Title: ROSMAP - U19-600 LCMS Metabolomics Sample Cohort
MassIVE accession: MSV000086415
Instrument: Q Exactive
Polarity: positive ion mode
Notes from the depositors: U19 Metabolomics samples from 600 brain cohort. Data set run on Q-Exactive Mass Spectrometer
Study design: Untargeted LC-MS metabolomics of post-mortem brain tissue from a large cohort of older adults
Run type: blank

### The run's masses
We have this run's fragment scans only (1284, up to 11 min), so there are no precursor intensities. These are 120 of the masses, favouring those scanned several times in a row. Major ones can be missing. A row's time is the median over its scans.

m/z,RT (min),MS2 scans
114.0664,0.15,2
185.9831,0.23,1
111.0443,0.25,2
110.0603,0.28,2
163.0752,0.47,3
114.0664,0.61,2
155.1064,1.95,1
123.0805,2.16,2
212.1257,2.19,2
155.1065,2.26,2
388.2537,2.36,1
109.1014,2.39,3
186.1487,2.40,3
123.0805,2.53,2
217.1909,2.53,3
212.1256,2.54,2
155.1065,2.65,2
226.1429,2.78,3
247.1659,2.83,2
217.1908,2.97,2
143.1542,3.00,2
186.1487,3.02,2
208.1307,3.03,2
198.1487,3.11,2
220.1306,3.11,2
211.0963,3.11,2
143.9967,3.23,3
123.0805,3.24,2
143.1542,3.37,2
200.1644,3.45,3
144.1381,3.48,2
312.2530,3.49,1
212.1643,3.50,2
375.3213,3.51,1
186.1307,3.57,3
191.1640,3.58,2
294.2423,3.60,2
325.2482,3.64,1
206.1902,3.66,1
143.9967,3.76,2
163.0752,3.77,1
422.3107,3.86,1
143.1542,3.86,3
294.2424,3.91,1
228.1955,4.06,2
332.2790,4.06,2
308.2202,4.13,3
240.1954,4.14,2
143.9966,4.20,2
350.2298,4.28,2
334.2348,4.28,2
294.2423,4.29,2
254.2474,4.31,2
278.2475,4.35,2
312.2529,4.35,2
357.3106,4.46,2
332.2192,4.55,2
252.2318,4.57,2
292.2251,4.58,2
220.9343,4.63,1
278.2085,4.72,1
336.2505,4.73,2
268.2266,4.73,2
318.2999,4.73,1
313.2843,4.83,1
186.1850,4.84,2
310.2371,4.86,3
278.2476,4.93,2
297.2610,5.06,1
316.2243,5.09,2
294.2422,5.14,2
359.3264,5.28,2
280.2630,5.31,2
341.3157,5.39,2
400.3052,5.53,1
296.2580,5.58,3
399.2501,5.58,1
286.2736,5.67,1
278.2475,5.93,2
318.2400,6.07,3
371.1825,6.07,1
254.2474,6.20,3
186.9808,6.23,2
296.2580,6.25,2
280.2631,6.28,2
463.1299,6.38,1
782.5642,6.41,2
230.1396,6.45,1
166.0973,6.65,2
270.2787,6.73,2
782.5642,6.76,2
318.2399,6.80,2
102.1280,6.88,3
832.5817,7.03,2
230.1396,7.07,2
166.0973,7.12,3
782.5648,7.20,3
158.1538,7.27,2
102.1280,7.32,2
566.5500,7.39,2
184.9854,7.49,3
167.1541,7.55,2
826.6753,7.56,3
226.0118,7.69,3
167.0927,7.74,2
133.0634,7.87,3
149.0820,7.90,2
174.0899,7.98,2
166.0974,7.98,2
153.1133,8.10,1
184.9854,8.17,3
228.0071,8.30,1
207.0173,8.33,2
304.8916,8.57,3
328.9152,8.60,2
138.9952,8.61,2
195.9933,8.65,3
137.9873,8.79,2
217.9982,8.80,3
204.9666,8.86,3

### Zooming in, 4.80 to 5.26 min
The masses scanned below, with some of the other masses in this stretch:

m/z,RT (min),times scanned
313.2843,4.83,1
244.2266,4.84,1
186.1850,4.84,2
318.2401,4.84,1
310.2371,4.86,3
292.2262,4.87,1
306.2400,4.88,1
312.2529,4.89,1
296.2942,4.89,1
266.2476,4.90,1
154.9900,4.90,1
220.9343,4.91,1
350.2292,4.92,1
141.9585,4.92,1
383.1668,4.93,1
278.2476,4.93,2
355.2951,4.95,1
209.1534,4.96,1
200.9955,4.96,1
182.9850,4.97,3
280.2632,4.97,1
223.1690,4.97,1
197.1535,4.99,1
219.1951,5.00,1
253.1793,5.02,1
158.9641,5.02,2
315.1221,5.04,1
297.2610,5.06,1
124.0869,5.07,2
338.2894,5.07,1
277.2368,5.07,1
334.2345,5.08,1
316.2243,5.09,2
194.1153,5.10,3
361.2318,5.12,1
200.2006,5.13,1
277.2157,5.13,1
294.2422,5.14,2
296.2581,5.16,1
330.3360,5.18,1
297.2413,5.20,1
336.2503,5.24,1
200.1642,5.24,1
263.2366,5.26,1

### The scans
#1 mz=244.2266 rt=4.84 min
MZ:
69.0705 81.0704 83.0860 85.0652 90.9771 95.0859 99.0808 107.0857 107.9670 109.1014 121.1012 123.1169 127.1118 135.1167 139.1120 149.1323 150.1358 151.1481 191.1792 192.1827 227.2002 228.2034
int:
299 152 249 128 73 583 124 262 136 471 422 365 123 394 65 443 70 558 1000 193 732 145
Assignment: The ion is C14H30NO2+. (p = 1.00).
Peaks: 227.2002 C14H27O2+; 191.1792 C14H23+; 151.1481 C11H19+; 149.1323 C11H17+; 127.1118 C8H15O+; 123.1169 C9H15+; 121.1012 C9H13+; 109.1014 C8H13+; 107.0857 C8H11+; 99.0808 C6H11O+; 95.0859 C7H11+; 85.0652 C5H9O+; 83.0860 C6H11+; 81.0704 C6H9+; 69.0705 C5H9+

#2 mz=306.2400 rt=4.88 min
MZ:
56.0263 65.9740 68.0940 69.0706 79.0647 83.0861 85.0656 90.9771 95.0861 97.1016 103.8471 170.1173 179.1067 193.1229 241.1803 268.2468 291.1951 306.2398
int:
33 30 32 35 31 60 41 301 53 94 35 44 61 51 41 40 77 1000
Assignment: Best ion formula, uncertain: C17H33NNaO2+. This ion alone may not settle the call.

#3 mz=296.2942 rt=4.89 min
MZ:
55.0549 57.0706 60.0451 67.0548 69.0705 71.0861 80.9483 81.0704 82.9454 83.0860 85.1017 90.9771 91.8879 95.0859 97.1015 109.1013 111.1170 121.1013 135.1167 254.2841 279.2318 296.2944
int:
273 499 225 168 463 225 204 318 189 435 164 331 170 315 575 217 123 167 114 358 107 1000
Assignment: The ion is C19H38NO+. (p = 0.99).
Peaks: 296.2944 C19H38NO+ (precursor); 254.2841 C17H36N+; 135.1167 C10H15+; 121.1013 C9H13+; 111.1170 C8H15+; 109.1013 C8H13+; 97.1015 C7H13+; 95.0859 C7H11+; 85.1017 C6H13+; 83.0860 C6H11+; 81.0704 C6H9+; 71.0861 C5H11+; 69.0705 C5H9+; 67.0548 C5H7+; 60.0451 C2H6NO+; 57.0706 C4H9+; 55.0549 C4H7+

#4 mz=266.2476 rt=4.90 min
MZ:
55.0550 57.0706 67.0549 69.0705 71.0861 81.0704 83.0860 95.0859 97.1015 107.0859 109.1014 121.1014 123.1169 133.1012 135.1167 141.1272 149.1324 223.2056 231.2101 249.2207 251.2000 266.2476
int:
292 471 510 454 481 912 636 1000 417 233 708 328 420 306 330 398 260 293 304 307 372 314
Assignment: Tentatively the lipid FA 17:1;O amide (C17H33NO2, [M+H-H2O]+). (p = 0.55).
Peaks: 266.2476 C17H32NO+ (precursor); 249.2207 C17H29O+; 231.2101 C17H27+; 223.2056 C15H27O+; 149.1324 C11H17+; 141.1272 C9H17O+; 135.1167 C10H15+; 133.1012 C10H13+; 123.1169 C9H15+; 121.1014 C9H13+; 109.1014 C8H13+; 107.0859 C8H11+; 97.1015 C7H13+; 95.0859 C7H11+; 83.0860 C6H11+; 81.0704 C6H9+; 71.0861 C5H11+; 69.0705 C5H9+; 67.0549 C5H7+; 57.0706 C4H9+; 55.0550 C4H7+

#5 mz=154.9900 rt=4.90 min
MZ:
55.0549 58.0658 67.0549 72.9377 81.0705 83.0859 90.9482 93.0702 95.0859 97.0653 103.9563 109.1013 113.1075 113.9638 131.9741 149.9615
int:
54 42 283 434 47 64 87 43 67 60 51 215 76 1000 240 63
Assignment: Reads as iron adduct ion (FeC4H7N2O+). (p = 0.94)

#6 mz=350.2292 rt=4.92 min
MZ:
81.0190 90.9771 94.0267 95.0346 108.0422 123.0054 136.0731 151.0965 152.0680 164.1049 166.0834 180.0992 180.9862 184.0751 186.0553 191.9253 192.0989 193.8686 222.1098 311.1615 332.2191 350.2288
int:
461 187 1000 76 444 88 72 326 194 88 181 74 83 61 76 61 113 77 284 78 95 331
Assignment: C18H33NNaO4+; most likely C18H33NO4 as [M+Na]+. No structure assigned. (p = 0.79).
Peaks: 350.2288 C18H33NNaO4+ (precursor); 332.2191 C18H31NNaO3+; 222.1098 C10H17NNaO3+; 192.0989 C9H15NNaO2+; 180.0992 C8H15NNaO2+; 166.0834 C7H13NNaO2+; 164.1049 C8H15NNaO+; 152.0680 C6H11NNaO2+; 151.0965 C6H15O4+; 136.0731 C6H11NNaO+; 123.0054 C4H4NaO3+; 108.0422 C4H7NNaO+; 95.0346 C2H7O4+; 94.0267 C3H5NNaO+

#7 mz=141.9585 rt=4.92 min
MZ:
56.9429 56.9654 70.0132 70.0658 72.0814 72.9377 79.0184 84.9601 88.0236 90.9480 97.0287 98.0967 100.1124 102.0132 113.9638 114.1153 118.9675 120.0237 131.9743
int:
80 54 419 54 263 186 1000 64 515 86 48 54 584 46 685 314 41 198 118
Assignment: Reads as iron adduct ion (FeC3H4NO2+). This scan alone may not settle the call. (p = 0.95)

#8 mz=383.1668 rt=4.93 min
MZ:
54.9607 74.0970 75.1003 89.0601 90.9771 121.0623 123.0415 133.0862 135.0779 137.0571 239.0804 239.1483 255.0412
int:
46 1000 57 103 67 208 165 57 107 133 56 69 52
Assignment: Fragments with one fitting formula: 133.0862 C6H13O3+, 89.0601 C4H9O2+, 74.0970 C4H12N+.

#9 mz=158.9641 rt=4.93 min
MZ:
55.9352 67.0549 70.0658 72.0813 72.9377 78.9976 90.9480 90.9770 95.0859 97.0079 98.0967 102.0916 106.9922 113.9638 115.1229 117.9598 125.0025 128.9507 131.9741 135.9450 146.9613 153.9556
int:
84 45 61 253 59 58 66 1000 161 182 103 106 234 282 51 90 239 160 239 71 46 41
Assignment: Likely salt cluster ion. This scan alone may not settle the call. (p = 0.78)

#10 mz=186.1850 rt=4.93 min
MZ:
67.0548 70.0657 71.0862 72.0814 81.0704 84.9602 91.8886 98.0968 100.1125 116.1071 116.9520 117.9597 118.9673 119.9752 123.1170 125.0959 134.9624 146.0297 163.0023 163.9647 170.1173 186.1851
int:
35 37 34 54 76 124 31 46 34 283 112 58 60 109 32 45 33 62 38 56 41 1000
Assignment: The ion is C11H24NO+.

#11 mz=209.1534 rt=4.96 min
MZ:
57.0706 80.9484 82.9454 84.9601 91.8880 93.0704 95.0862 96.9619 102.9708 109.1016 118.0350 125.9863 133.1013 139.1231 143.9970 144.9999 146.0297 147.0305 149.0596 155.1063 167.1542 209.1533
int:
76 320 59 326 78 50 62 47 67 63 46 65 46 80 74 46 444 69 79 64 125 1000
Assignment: The ion is C13H21O2+. This scan alone may not settle the call. Some main peaks are unassigned, so the spectrum may be mixed.

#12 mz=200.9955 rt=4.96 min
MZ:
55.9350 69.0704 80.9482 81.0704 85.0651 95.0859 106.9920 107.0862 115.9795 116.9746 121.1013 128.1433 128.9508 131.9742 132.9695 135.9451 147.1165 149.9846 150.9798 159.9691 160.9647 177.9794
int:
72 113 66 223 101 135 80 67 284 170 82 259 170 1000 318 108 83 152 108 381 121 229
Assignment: Likely inorganic or metal-containing ion. (p = 0.80)

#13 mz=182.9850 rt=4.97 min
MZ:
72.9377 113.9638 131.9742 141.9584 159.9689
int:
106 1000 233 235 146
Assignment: Likely inorganic or metal-containing ion. (p = 0.80)

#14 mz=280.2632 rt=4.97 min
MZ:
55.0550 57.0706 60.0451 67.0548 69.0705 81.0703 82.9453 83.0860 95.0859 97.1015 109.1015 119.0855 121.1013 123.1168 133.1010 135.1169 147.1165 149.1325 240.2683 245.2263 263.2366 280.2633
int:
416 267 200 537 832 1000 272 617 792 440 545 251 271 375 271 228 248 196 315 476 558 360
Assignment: Tentatively the lipid FA 18:2 amide (C18H33NO, [M+H]+). (p = 0.66).
Peaks: 280.2633 C18H34NO+ (precursor); 263.2366 C18H31O+; 245.2263 C18H29+; 149.1325 C11H17+; 147.1165 C11H15+; 135.1169 C10H15+; 133.1010 C10H13+; 123.1168 C9H15+; 121.1013 C9H13+; 119.0855 C9H11+; 109.1015 C8H13+; 97.1015 C7H13+; 95.0859 C7H11+; 83.0860 C6H11+; 81.0703 C6H9+; 69.0705 C5H9+; 67.0548 C5H7+; 60.0451 C2H6NO+; 57.0706 C4H9+; 55.0550 C4H7+

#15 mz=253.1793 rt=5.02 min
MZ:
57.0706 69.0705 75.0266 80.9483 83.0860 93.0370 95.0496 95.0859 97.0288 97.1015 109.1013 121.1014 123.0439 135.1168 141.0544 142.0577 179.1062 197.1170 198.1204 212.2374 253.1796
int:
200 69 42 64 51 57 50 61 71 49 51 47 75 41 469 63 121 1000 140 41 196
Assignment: C15H25O3+; most likely C15H24O3 as [M+H]+. No structure assigned. (p = 0.92).
Peaks: 253.1796 C15H25O3+ (precursor); 197.1170 C11H17O3+; 179.1062 C11H15O2+; 141.0544 C7H9O3+; 135.1168 C10H15+; 123.0439 C7H7O2+; 121.1014 C9H13+; 109.1013 C8H13+; 97.1015 C7H13+; 97.0288 C5H5O2+; 95.0859 C7H11+; 95.0496 C6H7O+; 83.0860 C6H11+; 69.0705 C5H9+; 57.0706 C4H9+

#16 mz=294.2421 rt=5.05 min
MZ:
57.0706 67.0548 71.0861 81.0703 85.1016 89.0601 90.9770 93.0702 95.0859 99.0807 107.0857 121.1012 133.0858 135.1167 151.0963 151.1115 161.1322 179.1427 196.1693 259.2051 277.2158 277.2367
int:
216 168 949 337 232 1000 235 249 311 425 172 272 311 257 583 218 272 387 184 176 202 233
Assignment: The ion is C18H32NO2+. (p = 1.00).
Peaks: 277.2158 C18H29O2+; 259.2051 C18H27O+; 196.1693 C12H22NO+; 179.1427 C12H19O+; 161.1322 C12H17+; 151.1115 C10H15O+; 135.1167 C10H15+; 121.1012 C9H13+; 107.0857 C8H11+; 99.0807 C6H11O+; 95.0859 C7H11+; 93.0702 C7H9+; 85.1016 C6H13+; 81.0703 C6H9+; 71.0861 C5H11+; 67.0548 C5H7+; 57.0706 C4H9+

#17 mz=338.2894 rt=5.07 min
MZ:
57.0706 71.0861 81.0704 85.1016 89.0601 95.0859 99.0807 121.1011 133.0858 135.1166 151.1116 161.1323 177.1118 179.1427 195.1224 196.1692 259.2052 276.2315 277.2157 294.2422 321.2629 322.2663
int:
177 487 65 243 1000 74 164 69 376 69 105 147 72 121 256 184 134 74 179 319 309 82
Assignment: C17H40NO5+; most likely C17H36O5 as [M+NH4]+. No structure assigned. (p = 0.97). Class: Organooxygen compounds.
Possible structures for C17H36O5 [M+NH4]+ (probability): 2-[2-[2-(2-nonoxyethoxy)ethoxy]ethoxy]ethanol, CCCCCCCCCOCCOCCOCCOCCO 10%; 2-[2-[2-[2-(6-methyloctoxy)ethoxy]ethoxy]ethoxy]ethanol, CCC(C)CCCCCOCCOCCOCCOCCO 5%; 2-[2-[2-[2-(7-methyloctoxy)ethoxy]ethoxy]ethoxy]ethanol, CC(C)CCCCCCOCCOCCOCCOCCO 3%; none of these 82%
Peaks: 195.1224 C8H19O5+; 179.1427 C12H19O+; 161.1323 C12H17+; 151.1116 C10H15O+; 135.1166 C10H15+; 121.1011 C9H13+; 99.0807 C6H11O+; 95.0859 C7H11+; 85.1016 C6H13+; 81.0704 C6H9+; 71.0861 C5H11+; 57.0706 C4H9+

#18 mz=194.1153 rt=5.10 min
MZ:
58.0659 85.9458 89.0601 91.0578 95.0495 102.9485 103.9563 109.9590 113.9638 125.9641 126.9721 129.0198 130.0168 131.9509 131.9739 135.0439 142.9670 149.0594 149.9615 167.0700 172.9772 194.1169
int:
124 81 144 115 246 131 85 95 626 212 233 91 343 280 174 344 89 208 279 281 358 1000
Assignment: Likely inorganic or metal-containing ion. This scan alone may not settle the call. (p = 0.78)

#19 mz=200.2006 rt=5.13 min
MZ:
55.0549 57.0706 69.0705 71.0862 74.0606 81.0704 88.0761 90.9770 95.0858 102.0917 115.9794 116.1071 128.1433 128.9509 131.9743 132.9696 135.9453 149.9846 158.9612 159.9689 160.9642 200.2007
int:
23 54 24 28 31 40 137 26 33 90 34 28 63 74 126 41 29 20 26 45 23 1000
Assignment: C12H26NO+; most likely C12H25NO as [M+H]+. No structure assigned. (p = 0.90).
Peaks: 200.2007 C12H26NO+ (precursor); 128.1433 C8H18N+; 116.1071 C6H14NO+; 102.0917 C5H12NO+; 95.0858 C7H11+; 88.0761 C4H10NO+; 81.0704 C6H9+; 74.0606 C3H8NO+; 71.0862 C5H11+; 69.0705 C5H9+; 57.0706 C4H9+; 55.0549 C4H7+

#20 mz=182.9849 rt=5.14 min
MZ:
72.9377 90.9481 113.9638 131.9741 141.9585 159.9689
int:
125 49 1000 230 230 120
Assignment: Likely inorganic or metal-containing ion. (p = 0.80)

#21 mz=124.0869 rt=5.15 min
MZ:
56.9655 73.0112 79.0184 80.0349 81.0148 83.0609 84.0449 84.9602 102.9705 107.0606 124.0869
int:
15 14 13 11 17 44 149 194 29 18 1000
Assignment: Best ion formula, uncertain: C6H10N3+. This scan alone may not settle the call.

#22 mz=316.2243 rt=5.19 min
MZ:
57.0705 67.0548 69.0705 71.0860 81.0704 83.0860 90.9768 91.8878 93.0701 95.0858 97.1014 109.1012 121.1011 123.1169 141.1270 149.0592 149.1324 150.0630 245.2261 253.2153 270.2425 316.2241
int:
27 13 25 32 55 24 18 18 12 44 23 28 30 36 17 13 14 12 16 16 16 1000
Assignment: The ion is C18H31NNaO2+. This ion alone may not settle the call. (p = 0.91).
Peaks: 316.2241 C18H31NNaO2+ (precursor); 245.2261 C18H29+; 149.1324 C11H17+; 149.0592 C9H9O2+; 141.1270 C9H17O+; 123.1169 C9H15+; 121.1011 C9H13+; 109.1012 C8H13+; 97.1014 C7H13+; 95.0858 C7H11+; 93.0701 C7H9+; 83.0860 C6H11+; 81.0704 C6H9+; 71.0860 C5H11+; 69.0705 C5H9+; 67.0548 C5H7+; 57.0705 C4H9+

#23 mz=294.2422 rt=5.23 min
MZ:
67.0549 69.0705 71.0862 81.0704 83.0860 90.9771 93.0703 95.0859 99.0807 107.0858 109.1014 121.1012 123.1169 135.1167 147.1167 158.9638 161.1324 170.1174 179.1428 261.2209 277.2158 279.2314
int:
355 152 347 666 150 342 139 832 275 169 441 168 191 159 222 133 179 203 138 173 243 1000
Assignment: Best ion formula, uncertain: C18H32NO2+. (p = 0.85).
Peaks: 277.2158 C18H29O2+; 179.1428 C12H19O+; 170.1174 C9H16NO2+; 161.1324 C12H17+; 147.1167 C11H15+; 135.1167 C10H15+; 123.1169 C9H15+; 121.1012 C9H13+; 109.1014 C8H13+; 107.0858 C8H11+; 99.0807 C6H11O+; 95.0859 C7H11+; 93.0703 C7H9+; 83.0860 C6H11+; 81.0704 C6H9+; 71.0862 C5H11+; 69.0705 C5H9+; 67.0549 C5H7+

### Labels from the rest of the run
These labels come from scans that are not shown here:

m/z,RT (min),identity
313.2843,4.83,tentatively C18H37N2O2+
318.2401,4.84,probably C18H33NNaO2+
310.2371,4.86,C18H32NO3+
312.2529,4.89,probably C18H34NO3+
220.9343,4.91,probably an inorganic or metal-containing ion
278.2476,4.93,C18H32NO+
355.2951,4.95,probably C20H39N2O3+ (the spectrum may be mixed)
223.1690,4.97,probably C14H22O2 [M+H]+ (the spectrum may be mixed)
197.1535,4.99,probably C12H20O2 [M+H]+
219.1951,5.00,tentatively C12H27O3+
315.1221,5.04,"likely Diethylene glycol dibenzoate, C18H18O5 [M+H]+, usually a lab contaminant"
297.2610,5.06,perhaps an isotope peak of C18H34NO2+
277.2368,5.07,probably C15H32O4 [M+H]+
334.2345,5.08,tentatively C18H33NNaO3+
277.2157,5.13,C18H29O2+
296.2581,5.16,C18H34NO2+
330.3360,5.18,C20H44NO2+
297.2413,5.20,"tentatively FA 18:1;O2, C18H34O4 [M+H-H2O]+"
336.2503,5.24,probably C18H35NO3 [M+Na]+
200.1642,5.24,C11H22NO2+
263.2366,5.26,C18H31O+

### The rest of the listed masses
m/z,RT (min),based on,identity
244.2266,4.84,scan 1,C14H30NO2+
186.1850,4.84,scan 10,probably C11H24NO+
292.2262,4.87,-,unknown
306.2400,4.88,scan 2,tentatively C17H33NNaO2+
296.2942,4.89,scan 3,C19H38NO+
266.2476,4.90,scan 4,"tentatively FA 17:1;O amide, C17H33NO2 [M+H-H2O]+"
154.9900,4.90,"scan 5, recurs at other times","probably an iron adduct ion (perhaps background, or a peak's tail)"
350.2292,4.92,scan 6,probably C18H33NO4 [M+Na]+
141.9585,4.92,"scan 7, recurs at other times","probably an iron adduct ion (perhaps background, or a peak's tail)"
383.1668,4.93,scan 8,unknown
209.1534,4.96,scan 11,probably C13H21O2+ (the spectrum may be mixed)
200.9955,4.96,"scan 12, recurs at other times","probably an inorganic or metal-containing ion (perhaps background, or a peak's tail)"
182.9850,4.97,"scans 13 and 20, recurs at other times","probably an inorganic or metal-containing ion (perhaps background, or a peak's tail)"
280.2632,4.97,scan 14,"tentatively FA 18:2 amide, C18H33NO [M+H]+"
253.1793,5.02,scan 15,probably C15H24O3 [M+H]+
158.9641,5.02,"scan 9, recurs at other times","probably a salt cluster ion (perhaps background, or a peak's tail)"
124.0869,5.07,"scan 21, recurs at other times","tentatively C6H10N3+ (perhaps background, or a peak's tail)"
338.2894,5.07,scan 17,probably C17H36O5 [M+NH4]+
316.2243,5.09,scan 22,probably C18H31NNaO2+
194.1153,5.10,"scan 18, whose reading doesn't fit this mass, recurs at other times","unknown (perhaps background, or a peak's tail)"
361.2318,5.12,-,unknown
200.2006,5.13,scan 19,probably C12H25NO [M+H]+
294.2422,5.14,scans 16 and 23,C18H32NO2+